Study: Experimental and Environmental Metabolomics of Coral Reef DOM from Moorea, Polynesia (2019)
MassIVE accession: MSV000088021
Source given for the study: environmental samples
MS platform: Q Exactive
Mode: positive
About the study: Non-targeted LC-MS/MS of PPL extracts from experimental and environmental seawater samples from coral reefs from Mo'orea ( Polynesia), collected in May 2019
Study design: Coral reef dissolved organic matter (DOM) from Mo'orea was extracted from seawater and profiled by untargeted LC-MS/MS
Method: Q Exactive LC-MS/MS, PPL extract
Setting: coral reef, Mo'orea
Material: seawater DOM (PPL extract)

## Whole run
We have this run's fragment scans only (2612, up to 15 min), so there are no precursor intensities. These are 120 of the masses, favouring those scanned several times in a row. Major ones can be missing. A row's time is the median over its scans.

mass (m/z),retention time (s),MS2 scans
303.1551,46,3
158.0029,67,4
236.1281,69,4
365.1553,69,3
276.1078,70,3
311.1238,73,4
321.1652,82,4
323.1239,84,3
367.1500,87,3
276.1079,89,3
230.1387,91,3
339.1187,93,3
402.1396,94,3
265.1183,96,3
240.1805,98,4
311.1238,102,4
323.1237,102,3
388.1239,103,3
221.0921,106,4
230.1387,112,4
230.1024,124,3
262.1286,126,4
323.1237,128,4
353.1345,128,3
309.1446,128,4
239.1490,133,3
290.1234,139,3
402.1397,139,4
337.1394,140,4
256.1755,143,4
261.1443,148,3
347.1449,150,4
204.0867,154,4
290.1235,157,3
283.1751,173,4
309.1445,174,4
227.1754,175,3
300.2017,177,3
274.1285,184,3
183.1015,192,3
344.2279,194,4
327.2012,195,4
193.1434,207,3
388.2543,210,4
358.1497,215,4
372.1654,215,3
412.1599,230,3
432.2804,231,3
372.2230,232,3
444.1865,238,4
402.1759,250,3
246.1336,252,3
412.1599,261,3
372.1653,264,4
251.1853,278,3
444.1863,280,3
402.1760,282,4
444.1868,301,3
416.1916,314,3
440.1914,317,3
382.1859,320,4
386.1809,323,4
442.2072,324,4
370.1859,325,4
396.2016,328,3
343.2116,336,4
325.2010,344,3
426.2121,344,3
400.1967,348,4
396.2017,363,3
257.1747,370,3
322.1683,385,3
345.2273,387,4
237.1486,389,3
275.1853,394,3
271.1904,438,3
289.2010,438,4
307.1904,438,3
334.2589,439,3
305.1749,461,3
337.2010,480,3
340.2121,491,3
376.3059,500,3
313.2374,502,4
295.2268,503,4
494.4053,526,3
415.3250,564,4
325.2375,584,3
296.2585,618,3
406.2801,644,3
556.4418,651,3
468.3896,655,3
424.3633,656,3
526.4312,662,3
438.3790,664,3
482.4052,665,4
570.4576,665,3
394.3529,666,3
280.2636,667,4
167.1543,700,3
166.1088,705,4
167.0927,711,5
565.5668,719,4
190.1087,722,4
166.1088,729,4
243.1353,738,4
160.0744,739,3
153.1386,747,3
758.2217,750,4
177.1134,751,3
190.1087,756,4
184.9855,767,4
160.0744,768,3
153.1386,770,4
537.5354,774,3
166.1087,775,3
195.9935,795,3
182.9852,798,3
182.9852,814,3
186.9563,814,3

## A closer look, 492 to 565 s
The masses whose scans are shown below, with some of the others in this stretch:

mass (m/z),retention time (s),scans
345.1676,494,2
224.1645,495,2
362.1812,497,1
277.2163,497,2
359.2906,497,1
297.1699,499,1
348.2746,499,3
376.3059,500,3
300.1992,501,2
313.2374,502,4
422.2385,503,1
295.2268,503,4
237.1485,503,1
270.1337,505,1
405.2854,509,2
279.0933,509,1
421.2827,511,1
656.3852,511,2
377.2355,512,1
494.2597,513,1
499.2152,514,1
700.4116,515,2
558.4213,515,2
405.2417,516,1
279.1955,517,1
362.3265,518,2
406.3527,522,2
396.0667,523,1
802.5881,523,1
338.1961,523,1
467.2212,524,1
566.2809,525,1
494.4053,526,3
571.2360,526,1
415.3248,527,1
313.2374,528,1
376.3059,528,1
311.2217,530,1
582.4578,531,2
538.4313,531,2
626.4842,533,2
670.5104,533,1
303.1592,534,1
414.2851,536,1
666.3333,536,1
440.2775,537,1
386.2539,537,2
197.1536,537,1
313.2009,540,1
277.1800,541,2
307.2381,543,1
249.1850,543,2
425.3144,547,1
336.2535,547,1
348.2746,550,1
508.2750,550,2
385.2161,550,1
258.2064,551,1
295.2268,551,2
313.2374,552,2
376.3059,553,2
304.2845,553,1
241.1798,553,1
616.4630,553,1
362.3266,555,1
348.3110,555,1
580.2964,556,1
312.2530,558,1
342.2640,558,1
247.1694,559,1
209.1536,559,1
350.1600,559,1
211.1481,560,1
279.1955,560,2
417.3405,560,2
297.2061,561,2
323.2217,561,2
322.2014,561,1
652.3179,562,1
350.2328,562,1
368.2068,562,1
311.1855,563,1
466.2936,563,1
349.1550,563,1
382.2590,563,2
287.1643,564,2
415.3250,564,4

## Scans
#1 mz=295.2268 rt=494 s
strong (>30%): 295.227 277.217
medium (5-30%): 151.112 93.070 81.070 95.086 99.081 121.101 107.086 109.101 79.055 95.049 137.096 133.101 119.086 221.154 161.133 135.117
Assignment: Ion formula C18H31O3+; adduct and structure open.
Peak formulas, by exact mass: 79.055 C6H7+; 81.070 C6H9+; 93.070 C7H9+; 95.049 C6H7O+; 95.086 C7H11+; 99.081 C6H11O+; 107.086 C8H11+; 109.101 C8H13+; 119.086 C9H11+; 121.101 C9H13+; 133.101 C10H13+; 135.117 C10H15+; 137.096 C9H13O+; 151.112 C10H15O+; 161.133 C12H17+; 221.154 C14H21O2+; 277.217 C18H29O2+; 295.227 precursor

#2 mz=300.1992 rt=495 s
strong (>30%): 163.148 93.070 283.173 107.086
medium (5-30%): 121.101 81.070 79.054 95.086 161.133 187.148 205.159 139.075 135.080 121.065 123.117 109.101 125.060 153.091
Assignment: Ion formula C16H30NO2S+; adduct and structure open.
Peak formulas, by exact mass: 79.054 C6H7+; 81.070 C6H9+; 93.070 C7H9+; 95.086 C7H11+; 107.086 C8H11+; 109.101 C8H13+; 121.065 C8H9O+; 121.101 C9H13+; 123.117 C9H15+; 125.060 C7H9O2+; 135.080 C9H11O+; 139.075 C8H11O2+; 153.091 C9H13O2+; 161.133 C12H17+; 163.148 C12H19+; 187.148 C14H19+; 205.159 C14H21O+; 283.173 C16H27O2S+

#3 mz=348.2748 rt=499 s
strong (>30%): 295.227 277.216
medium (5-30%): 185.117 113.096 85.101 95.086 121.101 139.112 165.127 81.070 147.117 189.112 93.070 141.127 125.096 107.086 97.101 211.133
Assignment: A weak lead: FA 18:1;O3, C18H34O5, [M+NH4]+.
Peak formulas, by exact mass: 81.070 C6H9+; 85.101 C6H13+; 93.070 C7H9+; 95.086 C7H11+; 97.101 C7H13+; 107.086 C8H11+; 113.096 C7H13O+; 121.101 C9H13+; 125.096 C8H13O+; 139.112 C9H15O+; 141.127 C9H17O+; 147.117 C11H15+; 165.127 C11H17O+; 185.117 C10H17O3+; 189.112 C9H17O4+; 277.216 C18H29O2+; 295.227 C18H31O3+

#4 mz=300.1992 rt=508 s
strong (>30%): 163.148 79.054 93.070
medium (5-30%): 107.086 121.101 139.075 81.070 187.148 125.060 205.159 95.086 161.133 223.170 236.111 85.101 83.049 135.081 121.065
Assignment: Ion formula C16H30NO2S+; adduct and structure open.
Peak formulas, by exact mass: 79.054 C6H7+; 81.070 C6H9+; 83.049 C5H7O+; 85.101 C6H13+; 93.070 C7H9+; 95.086 C7H11+; 107.086 C8H11+; 121.065 C8H9O+; 121.101 C9H13+; 125.060 C7H9O2+; 135.081 C9H11O+; 139.075 C8H11O2+; 161.133 C12H17+; 163.148 C12H19+; 187.148 C14H19+; 205.159 C14H21O+; 223.170 C14H23O2+

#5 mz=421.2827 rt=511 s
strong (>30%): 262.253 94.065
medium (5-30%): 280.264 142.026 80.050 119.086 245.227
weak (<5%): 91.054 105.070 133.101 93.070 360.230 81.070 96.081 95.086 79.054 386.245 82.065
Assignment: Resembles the [M+H]+ spectrum of Sphingosyl PE (d18:1) (CCCCCCCCCCCCCC=CC(O)C(N)COP(=O)([O-])OCC[NH3+], m/z 423.2982); the precursor differs by -H2. Formula C20H41N2O5P, [M+H]+. The link is tentative.
Peak formulas, by exact mass: 79.054 C6H7+; 80.050 C5H6N+; 81.070 C6H9+; 82.065 C5H8N+; 91.054 C7H7+; 93.070 C7H9+; 94.065 C6H8N+; 95.086 C7H11+; 96.081 C6H10N+; 105.070 C8H9+; 119.086 C9H11+; 133.101 C10H13+; 142.026 C2H9NO4P+; 245.227 C18H29+; 262.253 C18H32N+; 280.264 C18H34NO+; 360.230 C18H35NO4P+; 386.245 C20H37NO4P+

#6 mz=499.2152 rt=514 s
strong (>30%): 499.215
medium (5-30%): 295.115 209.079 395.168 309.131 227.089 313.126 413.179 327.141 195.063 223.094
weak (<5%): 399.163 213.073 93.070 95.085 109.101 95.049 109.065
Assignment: Ion C22H36NaO11+, likely [M+Na]+ of C22H36O11; structure open.
Peak formulas, by exact mass: 93.070 C7H9+; 95.049 C6H7O+; 95.085 C7H11+; 109.065 C7H9O+; 109.101 C8H13+; 195.063 C8H12NaO4+; 209.079 C9H14NaO4+; 213.073 C8H14NaO5+; 223.094 C10H16NaO4+; 227.089 C9H16NaO5+; 295.115 C13H20NaO6+; 309.131 C14H22NaO6+; 313.126 C13H22NaO7+; 327.141 C14H24NaO7+; 395.168 C18H28NaO8+; 399.163 C17H28NaO9+; 413.179 C18H30NaO9+; 499.215 precursor

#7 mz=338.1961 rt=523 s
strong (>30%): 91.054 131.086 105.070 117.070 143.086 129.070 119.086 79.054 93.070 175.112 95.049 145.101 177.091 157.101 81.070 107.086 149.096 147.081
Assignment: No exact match. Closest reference: 2(3H)-Furanone, 5-[4-[1-(acetyloxy)-4-oxo-5-[(2Z)-2-penten-1-yl]-2-cyclopenten-1-yl]butyl]dihydro-, CCC=CCC1C(=O)C=CC1(CCCCC1CCC(=O)O1)OC(C)=O ([M+NH4]+ 366.2275), shifted by -28.0313 (-C2H4). So [M+NH4]+ of C18H24O5. The link is tentative.
Peak formulas, by exact mass: 79.054 C6H7+; 81.070 C6H9+; 91.054 C7H7+; 93.070 C7H9+; 95.049 C6H7O+; 105.070 C8H9+; 107.086 C8H11+; 117.070 C9H9+; 119.086 C9H11+; 129.070 C10H9+; 131.086 C10H11+; 143.086 C11H11+; 145.101 C11H13+; 147.081 C10H11O+; 149.096 C10H13O+; 157.101 C12H13+; 175.112 C12H15O+

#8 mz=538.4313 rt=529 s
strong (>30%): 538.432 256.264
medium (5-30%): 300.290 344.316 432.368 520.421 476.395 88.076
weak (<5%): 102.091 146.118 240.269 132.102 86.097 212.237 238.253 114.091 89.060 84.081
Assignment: Tentative composition C28H60NO8+.
Structure candidates for C28H59NO8 [M+H]+, most likely first: CCCCCCCCCCCCN(CCOCCOCCOCCO)CCOCCOCCOCCO, p=0.20; CCCCCCCCCCCCN(CCOCCO)CCOCCOCCOCCOCCOCCO (in silico), p=0.06; none of these, p=0.74
Peak formulas, by exact mass: 84.081 C5H10N+; 86.097 C5H12N+; 88.076 C4H10NO+; 102.091 C5H12NO+; 114.091 C6H12NO+; 132.102 C6H14NO2+; 146.118 C7H16NO2+; 212.237 C14H30N+; 238.253 C16H32N+; 240.269 C16H34N+; 256.264 C16H34NO+; 300.290 C18H38NO2+; 344.316 C20H42NO3+; 432.368 C24H50NO5+; 476.395 C26H54NO6+; 520.421 C28H58NO7+; 538.432 precursor

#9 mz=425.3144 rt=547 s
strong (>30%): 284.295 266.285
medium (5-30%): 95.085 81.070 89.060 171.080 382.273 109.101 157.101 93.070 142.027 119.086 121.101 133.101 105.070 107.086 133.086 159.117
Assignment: Ion C20H46N2O5P+, likely [M+H]+ of C20H45N2O5P; structure open.
Structure candidates for C20H45N2O5P [M+H]+, most likely first: CCCCCCCCCCCCCCCC(O)C(N)COP(=O)(O)OCCN (in silico), p=0.10; none of these, p=0.90
Peak formulas, by exact mass: 81.070 C6H9+; 93.070 C7H9+; 95.085 C7H11+; 105.070 C8H9+; 107.086 C8H11+; 109.101 C8H13+; 119.086 C9H11+; 121.101 C9H13+; 133.101 C10H13+; 142.027 C2H9NO4P+; 157.101 C12H13+; 159.117 C12H15+; 171.080 C12H11O+; 266.285 C18H36N+; 284.295 C18H38NO+; 382.273 C18H41NO5P+

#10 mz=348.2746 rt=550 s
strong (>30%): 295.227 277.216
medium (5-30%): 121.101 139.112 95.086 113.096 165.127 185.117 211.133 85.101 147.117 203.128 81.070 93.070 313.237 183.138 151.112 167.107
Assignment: A weak lead: FA 18:1;O3, C18H34O5, [M+NH4]+.
Peak formulas, by exact mass: 81.070 C6H9+; 85.101 C6H13+; 93.070 C7H9+; 95.086 C7H11+; 113.096 C7H13O+; 121.101 C9H13+; 139.112 C9H15O+; 147.117 C11H15+; 151.112 C10H15O+; 165.127 C11H17O+; 167.107 C10H15O2+; 183.138 C11H19O2+; 185.117 C10H17O3+; 203.128 C10H19O4+; 277.216 C18H29O2+; 295.227 C18H31O3+; 313.237 C18H33O4+

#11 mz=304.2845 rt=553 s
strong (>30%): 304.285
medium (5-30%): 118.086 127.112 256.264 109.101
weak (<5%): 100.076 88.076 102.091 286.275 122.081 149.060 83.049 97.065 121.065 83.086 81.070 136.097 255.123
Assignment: Ion formula C17H38NO3+; adduct and structure open.
Peak formulas, by exact mass: 81.070 C6H9+; 83.049 C5H7O+; 83.086 C6H11+; 97.065 C6H9O+; 109.101 C8H13+; 127.112 C8H15O+; 256.264 C16H34NO+; 286.275 C17H36NO2+; 304.285 precursor

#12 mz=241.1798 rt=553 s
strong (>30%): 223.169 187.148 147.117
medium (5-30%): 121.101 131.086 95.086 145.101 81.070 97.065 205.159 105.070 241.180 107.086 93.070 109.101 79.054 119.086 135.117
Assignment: Ion formula C14H25O3+; adduct and structure open.
Peak formulas, by exact mass: 79.054 C6H7+; 81.070 C6H9+; 93.070 C7H9+; 95.086 C7H11+; 97.065 C6H9O+; 105.070 C8H9+; 107.086 C8H11+; 109.101 C8H13+; 119.086 C9H11+; 121.101 C9H13+; 131.086 C10H11+; 135.117 C10H15+; 145.101 C11H13+; 147.117 C11H15+; 187.148 C14H19+; 205.159 C14H21O+; 223.169 C14H23O2+; 241.180 precursor

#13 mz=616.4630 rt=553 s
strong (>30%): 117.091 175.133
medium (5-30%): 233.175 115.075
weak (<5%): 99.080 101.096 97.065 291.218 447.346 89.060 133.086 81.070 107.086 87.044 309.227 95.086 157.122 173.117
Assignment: PPG (10), CC(O)COC(C)COC(C)COC(C)COC(C)COC(C)COC(C)COC(C)COC(C)COC(C)CO or a close isomer (C30H62O11, [M+NH4]+). Likely class: Organooxygen compounds.
Structure candidates for C30H62O11 [M+NH4]+, most likely first: PPG (10), CC(O)COC(C)COC(C)COC(C)COC(C)COC(C)COC(C)COC(C)COC(C)COC(C)CO, p=0.48; CC(O)COC(C)COC(C)COC(C)COC(C)COCC(C)OCC(C)OCC(C)OCC(C)OCC(C)O, p=0.10; none of these, p=0.42
Peak formulas, by exact mass: 99.080 C6H11O+; 115.075 C6H11O2+; 117.091 C6H13O2+; 175.133 C9H19O3+; 233.175 C12H25O4+

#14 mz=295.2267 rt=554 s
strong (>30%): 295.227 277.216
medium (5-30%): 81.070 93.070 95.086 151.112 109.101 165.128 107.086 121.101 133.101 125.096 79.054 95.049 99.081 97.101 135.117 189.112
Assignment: Comes out with scan 10, and the two masses fit one molecule, C18H34O5, as [M+NH4]+ there and [M+H-2H2O]+ here. So this ion is probably C18H31O3+.
Peak formulas, by exact mass: 79.054 C6H7+; 81.070 C6H9+; 93.070 C7H9+; 95.049 C6H7O+; 95.086 C7H11+; 97.101 C7H13+; 99.081 C6H11O+; 107.086 C8H11+; 109.101 C8H13+; 121.101 C9H13+; 125.096 C8H13O+; 133.101 C10H13+; 135.117 C10H15+; 151.112 C10H15O+; 165.128 C11H17O+; 277.216 C18H29O2+; 295.227 precursor

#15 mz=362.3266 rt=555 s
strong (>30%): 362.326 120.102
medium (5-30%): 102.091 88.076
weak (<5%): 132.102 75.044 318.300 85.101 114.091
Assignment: Ion formula C20H44NO4+; adduct and structure open. Likely class: Organonitrogen compounds.
Peak formulas, by exact mass: 75.044 C3H7O2+; 88.076 C4H10NO+; 102.091 C5H12NO+; 120.102 C5H14NO2+; 132.102 C6H14NO2+; 318.300 C18H40NO3+; 362.326 precursor

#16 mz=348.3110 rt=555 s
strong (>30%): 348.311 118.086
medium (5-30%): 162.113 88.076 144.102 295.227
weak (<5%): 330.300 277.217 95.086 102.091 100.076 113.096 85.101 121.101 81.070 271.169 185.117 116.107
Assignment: Ion formula C19H42NO4+; adduct and structure open.
Peak formulas, by exact mass: 85.101 C6H13+; 88.076 C4H10NO+; 95.086 C7H11+; 100.076 C5H10NO+; 102.091 C5H12NO+; 113.096 C7H13O+; 118.086 C5H12NO2+; 144.102 C7H14NO2+; 162.113 C7H16NO3+; 330.300 C19H40NO3+; 348.311 precursor

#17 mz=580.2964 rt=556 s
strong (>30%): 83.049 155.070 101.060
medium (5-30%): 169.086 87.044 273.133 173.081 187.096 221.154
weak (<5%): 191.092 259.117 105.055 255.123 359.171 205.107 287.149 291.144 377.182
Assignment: Ion C26H46NO13+, likely [M+NH4]+ of C26H42O13; structure open. Likely class: Carboxylic acids and derivatives.
Peak formulas, by exact mass: 83.049 C5H7O+; 87.044 C4H7O2+; 101.060 C5H9O2+; 155.070 C8H11O3+; 169.086 C9H13O3+; 173.081 C8H13O4+; 187.096 C9H15O4+; 191.092 C8H15O5+; 221.154 C14H21O2+; 259.117 C12H19O6+; 273.133 C13H21O6+

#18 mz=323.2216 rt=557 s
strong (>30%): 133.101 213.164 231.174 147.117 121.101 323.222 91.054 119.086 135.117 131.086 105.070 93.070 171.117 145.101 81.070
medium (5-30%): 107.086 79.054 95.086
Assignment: Ion formula C19H31O4+; adduct and structure open.
Peak formulas, by exact mass: 79.054 C6H7+; 81.070 C6H9+; 91.054 C7H7+; 93.070 C7H9+; 95.086 C7H11+; 105.070 C8H9+; 107.086 C8H11+; 119.086 C9H11+; 121.101 C9H13+; 131.086 C10H11+; 133.101 C10H13+; 135.117 C10H15+; 145.101 C11H13+; 147.117 C11H15+; 171.117 C13H15+; 213.164 C16H21+; 231.174 C16H23O+; 323.222 precursor

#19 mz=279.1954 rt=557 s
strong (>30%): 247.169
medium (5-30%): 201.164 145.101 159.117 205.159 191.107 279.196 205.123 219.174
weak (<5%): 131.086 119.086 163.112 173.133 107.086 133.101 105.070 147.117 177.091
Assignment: Ion formula C17H27O3+; adduct and structure open.
Peak formulas, by exact mass: 131.086 C10H11+; 145.101 C11H13+; 159.117 C12H15+; 191.107 C12H15O2+; 201.164 C15H21+; 205.123 C13H17O2+; 205.159 C14H21O+; 219.174 C15H23O+; 247.169 C16H23O2+; 279.196 precursor

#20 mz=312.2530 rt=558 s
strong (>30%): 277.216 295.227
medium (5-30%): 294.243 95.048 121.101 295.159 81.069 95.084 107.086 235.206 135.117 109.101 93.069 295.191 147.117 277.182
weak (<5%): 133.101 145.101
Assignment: Ion formula C18H34NO3+; adduct and structure open.
Peak formulas, by exact mass: 81.069 C6H9+; 107.086 C8H11+; 109.101 C8H13+; 121.101 C9H13+; 133.101 C10H13+; 135.117 C10H15+; 145.101 C11H13+; 147.117 C11H15+; 235.206 C16H27O+; 277.216 C18H29O2+; 294.243 C18H32NO2+; 295.227 C18H31O3+

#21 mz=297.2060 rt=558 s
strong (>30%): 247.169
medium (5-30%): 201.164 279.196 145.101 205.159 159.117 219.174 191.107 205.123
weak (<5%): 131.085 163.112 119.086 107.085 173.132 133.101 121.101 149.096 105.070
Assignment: Ion formula C17H29O4+; adduct and structure open.
Peak formulas, by exact mass: 145.101 C11H13+; 159.117 C12H15+; 201.164 C15H21+; 205.159 C14H21O+; 219.174 C15H23O+; 247.169 C16H23O2+; 279.196 C17H27O3+

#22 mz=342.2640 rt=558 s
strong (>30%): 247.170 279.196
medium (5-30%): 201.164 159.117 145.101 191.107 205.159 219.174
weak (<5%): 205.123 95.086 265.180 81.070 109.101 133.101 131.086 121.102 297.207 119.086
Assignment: Ion C19H36NO4+, likely [M+NH4]+ of C19H32O4; structure open.
Peak formulas, by exact mass: 145.101 C11H13+; 159.117 C12H15+; 247.170 C16H23O2+; 279.196 C17H27O3+

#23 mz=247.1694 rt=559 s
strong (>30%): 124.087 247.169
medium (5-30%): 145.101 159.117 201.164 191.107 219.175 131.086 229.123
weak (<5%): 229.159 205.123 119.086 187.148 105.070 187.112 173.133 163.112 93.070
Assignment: Ion formula C16H23O2+; adduct and structure open. A better scan would help confirm this.

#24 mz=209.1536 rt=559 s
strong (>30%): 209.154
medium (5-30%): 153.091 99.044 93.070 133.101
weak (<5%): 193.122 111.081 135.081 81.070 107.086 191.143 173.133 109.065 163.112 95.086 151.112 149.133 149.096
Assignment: Ion formula C13H21O2+; adduct and structure open.
Peak formulas, by exact mass: 81.070 C6H9+; 93.070 C7H9+; 95.086 C7H11+; 99.044 C5H7O2+; 107.086 C8H11+; 109.065 C7H9O+; 111.081 C7H11O+; 133.101 C10H13+; 135.081 C9H11O+; 149.096 C10H13O+; 149.133 C11H17+; 151.112 C10H15O+; 153.091 C9H13O2+; 163.112 C11H15O+; 173.133 C13H17+; 191.143 C13H19O+; 193.122 C12H17O2+; 209.154 precursor

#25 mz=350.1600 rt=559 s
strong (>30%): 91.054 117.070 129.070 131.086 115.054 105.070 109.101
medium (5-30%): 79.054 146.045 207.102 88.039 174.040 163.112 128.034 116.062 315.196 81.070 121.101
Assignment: Ion C18H24NO6+, likely [M+H]+ of C18H23NO6; structure open.
Structure candidates for C18H23NO6 [M+H]+, most likely first: C=CCCCCCC#CC#CCOCC(=O)NC(CC(=O)O)C(=O)O (in silico), p=0.18; none of these, p=0.82
Peak formulas, by exact mass: 79.054 C6H7+; 81.070 C6H9+; 88.039 C3H6NO2+; 91.054 C7H7+; 105.070 C8H9+; 109.101 C8H13+; 115.054 C9H7+; 116.062 C9H8+•; 117.070 C9H9+; 121.101 C9H13+; 128.034 C5H6NO3+; 129.070 C10H9+; 131.086 C10H11+; 146.045 C5H8NO4+; 163.112 C11H15O+; 174.040 C6H8NO5+; 207.102 C12H15O3+

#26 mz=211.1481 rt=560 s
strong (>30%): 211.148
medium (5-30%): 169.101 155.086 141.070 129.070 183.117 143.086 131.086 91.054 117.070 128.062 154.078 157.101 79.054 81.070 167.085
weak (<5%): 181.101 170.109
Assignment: Ion formula C16H19+; adduct and structure open.
Peak formulas, by exact mass: 79.054 C6H7+; 81.070 C6H9+; 91.054 C7H7+; 117.070 C9H9+; 128.062 C10H8+•; 129.070 C10H9+; 131.086 C10H11+; 141.070 C11H9+; 143.086 C11H11+; 154.078 C12H10+•; 155.086 C12H11+; 157.101 C12H13+; 167.085 C13H11+; 169.101 C13H13+; 170.109 C13H14+•; 181.101 C14H13+; 183.117 C14H15+; 211.148 precursor

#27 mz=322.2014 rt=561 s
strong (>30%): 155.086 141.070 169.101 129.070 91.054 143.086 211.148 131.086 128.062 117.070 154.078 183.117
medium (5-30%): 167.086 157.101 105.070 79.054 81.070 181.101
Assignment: Ion formula C18H28NO4+; adduct and structure open.
Peak formulas, by exact mass: 79.054 C6H7+; 81.070 C6H9+; 91.054 C7H7+; 105.070 C8H9+; 117.070 C9H9+; 128.062 C10H8+•; 129.070 C10H9+; 131.086 C10H11+; 141.070 C11H9+; 143.086 C11H11+; 154.078 C12H10+•; 155.086 C12H11+; 157.101 C12H13+; 167.086 C13H11+; 169.101 C13H13+; 211.148 C16H19+

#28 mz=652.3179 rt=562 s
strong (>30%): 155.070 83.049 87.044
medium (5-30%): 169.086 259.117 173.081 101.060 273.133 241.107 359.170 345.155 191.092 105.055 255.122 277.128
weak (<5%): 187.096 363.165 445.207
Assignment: Ion C29H50NO15+, likely [M+NH4]+ of C29H46O15; structure open. Likely class: Carboxylic acids and derivatives.
Peak formulas, by exact mass: 83.049 C5H7O+; 87.044 C4H7O2+; 101.060 C5H9O2+; 105.055 C4H9O3+; 155.070 C8H11O3+; 169.086 C9H13O3+; 173.081 C8H13O4+; 191.092 C8H15O5+; 241.107 C12H17O5+; 255.122 C13H19O5+; 259.117 C12H19O6+; 273.133 C13H21O6+; 277.128 C12H21O7+; 345.155 C16H25O8+; 359.170 C17H27O8+

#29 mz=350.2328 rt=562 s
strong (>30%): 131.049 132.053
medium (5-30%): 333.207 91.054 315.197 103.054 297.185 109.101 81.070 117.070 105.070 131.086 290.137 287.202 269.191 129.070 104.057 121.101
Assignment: Ion C20H32NO4+, likely [M+NH4]+ of C20H28O4; structure open.
Structure candidates for C20H28O4 [M+NH4]+, most likely first: Marrubiin, CC1CC2OC(=O)C3(C)CCCC(C)(C23)C1(O)CCc1ccoc1, p=0.14; pinusolidic acid, C=C1CCC2C(C)(C(=O)O)CCCC2(C)C1CCC1=CCOC1=O, p=0.05; 7beta,12alpha-Dihydroxykaurenolide, C=C1CC23CC1C(O)CC2C1(C)CCCC2(C)C(=O)OC(C21)C3O, p=0.04; C=C1CCC2C(C)(CO)C(O)CCC2(C)C1C=CC1=CCOC1=O, p=0.03; none of these, p=0.74
Peak formulas, by exact mass: 81.070 C6H9+; 91.054 C7H7+; 103.054 C8H7+; 105.070 C8H9+; 109.101 C8H13+; 117.070 C9H9+; 121.101 C9H13+; 129.070 C10H9+; 131.049 C9H7O+; 131.086 C10H11+; 269.191 C19H25O+; 287.202 C19H27O2+; 297.185 C20H25O2+

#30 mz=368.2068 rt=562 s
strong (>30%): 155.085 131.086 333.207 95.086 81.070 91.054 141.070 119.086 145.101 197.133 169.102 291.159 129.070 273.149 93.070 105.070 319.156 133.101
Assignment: Ion C19H30NO6+, likely [M+NH4]+ of C19H26O6; structure open.
Structure candidates for C19H26O6 [M+NH4]+, most likely first: C=C1CC(O)C2C(C(=O)OCC23CCCC2(C)COC(OC)C23)C1=O, p=0.07; CC(C)C1=C2CC3OC(=O)C4(C)CC(O)C(O)C(C)(C2CC(=O)O1)C34, p=0.05; Paecilomycine A, C=C1CC2OC(=O)C(C)C2C(C)(CC(=O)O)C1CCC(C)=CC(=O)O, p=0.03; none of these, p=0.85
Peak formulas, by exact mass: 81.070 C6H9+; 91.054 C7H7+; 93.070 C7H9+; 95.086 C7H11+; 105.070 C8H9+; 119.086 C9H11+; 129.070 C10H9+; 131.086 C10H11+; 133.101 C10H13+; 141.070 C11H9+; 145.101 C11H13+; 155.085 C12H11+; 169.102 C13H13+; 197.133 C15H17+; 273.149 C17H21O3+; 291.159 C17H23O4+

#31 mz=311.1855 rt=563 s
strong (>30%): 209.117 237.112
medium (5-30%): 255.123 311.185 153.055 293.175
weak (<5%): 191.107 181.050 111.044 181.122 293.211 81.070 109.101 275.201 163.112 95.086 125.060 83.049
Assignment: Ion C17H27O5+, likely [M+H]+ of C17H26O5; structure open.
Peak formulas, by exact mass: 111.044 C6H7O2+; 153.055 C8H9O3+; 181.050 C9H9O4+; 191.107 C12H15O2+; 209.117 C12H17O3+; 237.112 C13H17O4+; 255.123 C13H19O5+; 293.175 C17H25O4+; 311.185 precursor

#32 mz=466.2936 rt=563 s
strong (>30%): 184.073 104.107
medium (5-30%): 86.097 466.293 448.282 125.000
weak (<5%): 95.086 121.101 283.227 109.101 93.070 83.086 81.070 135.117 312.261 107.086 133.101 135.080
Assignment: Lipid: LPC 14:1 (C22H44NO7P, [M+H]+).
Peak formulas, by exact mass: 86.097 C5H12N+; 104.107 C5H14NO+; 125.000 C2H6O4P+; 184.073 C5H15NO4P+; 448.282 C22H43NO6P+; 466.293 precursor

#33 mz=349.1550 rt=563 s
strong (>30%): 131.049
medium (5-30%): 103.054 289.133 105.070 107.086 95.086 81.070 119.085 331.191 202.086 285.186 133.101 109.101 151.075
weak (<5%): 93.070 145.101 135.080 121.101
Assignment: Ion C21H21N2O3+, likely [M+H]+ of C21H20N2O3; structure open.
Structure candidates for C21H20N2O3 [M+H]+, most likely first: COC(=O)C(Cc1c[nH]c2ccccc12)NC(=O)C=Cc1ccccc1, p=0.50; none of these, p=0.50
Peak formulas, by exact mass: 81.070 C6H9+; 93.070 C7H9+; 95.086 C7H11+; 103.054 C8H7+; 105.070 C8H9+; 107.086 C8H11+; 109.101 C8H13+; 119.085 C9H11+; 121.101 C9H13+; 131.049 C9H7O+; 133.101 C10H13+; 135.080 C9H11O+; 145.101 C11H13+; 151.075 C9H11O2+; 202.086 C12H12NO2+; 289.133 C19H17N2O+

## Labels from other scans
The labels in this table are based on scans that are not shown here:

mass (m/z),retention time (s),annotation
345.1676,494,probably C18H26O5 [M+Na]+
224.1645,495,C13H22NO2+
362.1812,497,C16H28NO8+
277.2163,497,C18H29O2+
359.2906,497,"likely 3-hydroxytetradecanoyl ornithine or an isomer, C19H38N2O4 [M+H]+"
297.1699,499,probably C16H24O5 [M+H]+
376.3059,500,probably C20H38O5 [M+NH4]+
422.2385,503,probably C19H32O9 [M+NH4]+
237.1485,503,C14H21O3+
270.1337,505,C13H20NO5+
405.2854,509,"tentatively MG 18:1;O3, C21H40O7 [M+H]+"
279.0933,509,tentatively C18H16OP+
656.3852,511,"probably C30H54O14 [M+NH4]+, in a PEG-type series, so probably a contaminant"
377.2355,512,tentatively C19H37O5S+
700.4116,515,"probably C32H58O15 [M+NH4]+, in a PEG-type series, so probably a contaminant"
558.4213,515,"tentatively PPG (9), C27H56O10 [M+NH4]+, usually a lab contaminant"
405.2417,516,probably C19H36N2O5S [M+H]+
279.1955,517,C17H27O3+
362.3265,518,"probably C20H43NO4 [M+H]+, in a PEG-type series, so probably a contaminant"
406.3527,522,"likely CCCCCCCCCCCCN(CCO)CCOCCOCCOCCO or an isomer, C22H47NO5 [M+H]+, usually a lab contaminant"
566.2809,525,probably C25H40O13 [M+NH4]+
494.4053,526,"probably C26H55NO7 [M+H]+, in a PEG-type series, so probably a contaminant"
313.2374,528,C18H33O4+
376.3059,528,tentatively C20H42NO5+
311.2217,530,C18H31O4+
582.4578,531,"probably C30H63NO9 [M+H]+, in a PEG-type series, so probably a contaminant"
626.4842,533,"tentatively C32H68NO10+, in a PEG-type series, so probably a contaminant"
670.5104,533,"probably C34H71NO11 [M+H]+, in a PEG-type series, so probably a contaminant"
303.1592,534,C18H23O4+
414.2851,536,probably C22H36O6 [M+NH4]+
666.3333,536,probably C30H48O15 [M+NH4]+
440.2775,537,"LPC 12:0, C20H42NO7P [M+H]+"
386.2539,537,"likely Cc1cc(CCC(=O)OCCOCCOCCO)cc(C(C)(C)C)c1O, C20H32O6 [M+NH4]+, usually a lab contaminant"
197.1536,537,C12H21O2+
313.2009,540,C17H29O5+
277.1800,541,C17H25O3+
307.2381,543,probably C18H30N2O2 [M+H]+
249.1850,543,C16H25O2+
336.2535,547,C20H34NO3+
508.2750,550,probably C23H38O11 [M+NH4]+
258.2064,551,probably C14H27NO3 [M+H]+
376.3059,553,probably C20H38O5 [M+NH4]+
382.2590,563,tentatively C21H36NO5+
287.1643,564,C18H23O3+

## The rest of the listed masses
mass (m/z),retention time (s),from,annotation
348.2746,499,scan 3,"tentatively FA 18:1;O3, C18H34O5 [M+NH4]+"
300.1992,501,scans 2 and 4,C16H30NO2S+
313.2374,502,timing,probably [M+H-H2O]+ of the molecule that gives 348.2746 (tentatively FA 18:1;O3)
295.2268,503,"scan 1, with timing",probably [M+H-2H2O]+ of the molecule that gives 348.2746 (tentatively FA 18:1;O3)
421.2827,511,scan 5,probably C20H41N2O5P [M+H]+
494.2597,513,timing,probably [M+NH4]+ of the molecule that gives 499.2152 (C22H36O11)
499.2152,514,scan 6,probably C22H36O11 [M+Na]+
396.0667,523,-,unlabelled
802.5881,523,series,"probably a PEG-type polymer or detergent, one of a series with steps of C2H4O"
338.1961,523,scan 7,probably C18H24O5 [M+NH4]+
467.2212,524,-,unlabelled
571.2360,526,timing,probably [M+Na]+ of the molecule that gives 566.2809 (C25H40O13)
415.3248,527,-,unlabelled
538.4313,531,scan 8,"tentatively C28H60NO8+, in a PEG-type series, so probably a contaminant"
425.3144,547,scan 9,probably C20H45N2O5P [M+H]+
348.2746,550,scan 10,"tentatively FA 18:1;O3, C18H34O5 [M+NH4]+"
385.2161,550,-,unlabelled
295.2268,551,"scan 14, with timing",probably [M+H-2H2O]+ of the molecule that gives 348.2746 (tentatively FA 18:1;O3)
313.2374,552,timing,probably [M+H-H2O]+ of the molecule that gives 348.2746 (tentatively FA 18:1;O3)
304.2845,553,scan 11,C17H38NO3+
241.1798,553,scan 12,C14H25O3+
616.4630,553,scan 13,"PPG (10) or an isomer, C30H62O11 [M+NH4]+, usually a lab contaminant"
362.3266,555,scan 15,C20H44NO4+
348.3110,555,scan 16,C19H42NO4+
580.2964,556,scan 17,probably C26H42O13 [M+NH4]+
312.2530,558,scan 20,C18H34NO3+
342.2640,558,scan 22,probably C19H32O4 [M+NH4]+
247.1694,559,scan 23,probably C16H23O2+
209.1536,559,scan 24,C13H21O2+
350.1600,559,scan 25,probably C18H23NO6 [M+H]+
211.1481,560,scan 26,C16H19+
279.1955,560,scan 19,C17H27O3+
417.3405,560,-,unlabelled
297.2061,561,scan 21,C17H29O4+
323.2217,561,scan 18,C19H31O4+
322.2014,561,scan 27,C18H28NO4+
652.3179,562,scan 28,probably C29H46O15 [M+NH4]+
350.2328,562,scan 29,probably C20H28O4 [M+NH4]+
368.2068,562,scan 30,probably C19H26O6 [M+NH4]+
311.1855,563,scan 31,probably C17H26O5 [M+H]+
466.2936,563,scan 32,"LPC 14:1, C22H44NO7P [M+H]+"
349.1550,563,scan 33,probably C21H20N2O3 [M+H]+
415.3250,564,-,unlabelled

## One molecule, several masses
- At 499 s, 3 masses probably come from one molecule, tentatively FA 18:1;O3 (C18H34O5): 348.2746 [M+NH4]+, 313.2374 [M+H-H2O]+ and 295.2268 [M+H-2H2O]+.
- At 514 s, 2 masses probably come from one molecule, C22H36O11: 499.2152 [M+Na]+ and 494.2597 [M+NH4]+.
- At 525 s, 2 masses probably come from one molecule, C25H40O13: 566.2809 [M+NH4]+ and 571.2360 [M+Na]+.
- At 550 s, 3 masses probably come from one molecule, tentatively FA 18:1;O3 (C18H34O5): 348.2746 [M+NH4]+, 313.2374 [M+H-H2O]+ and 295.2268 [M+H-2H2O]+.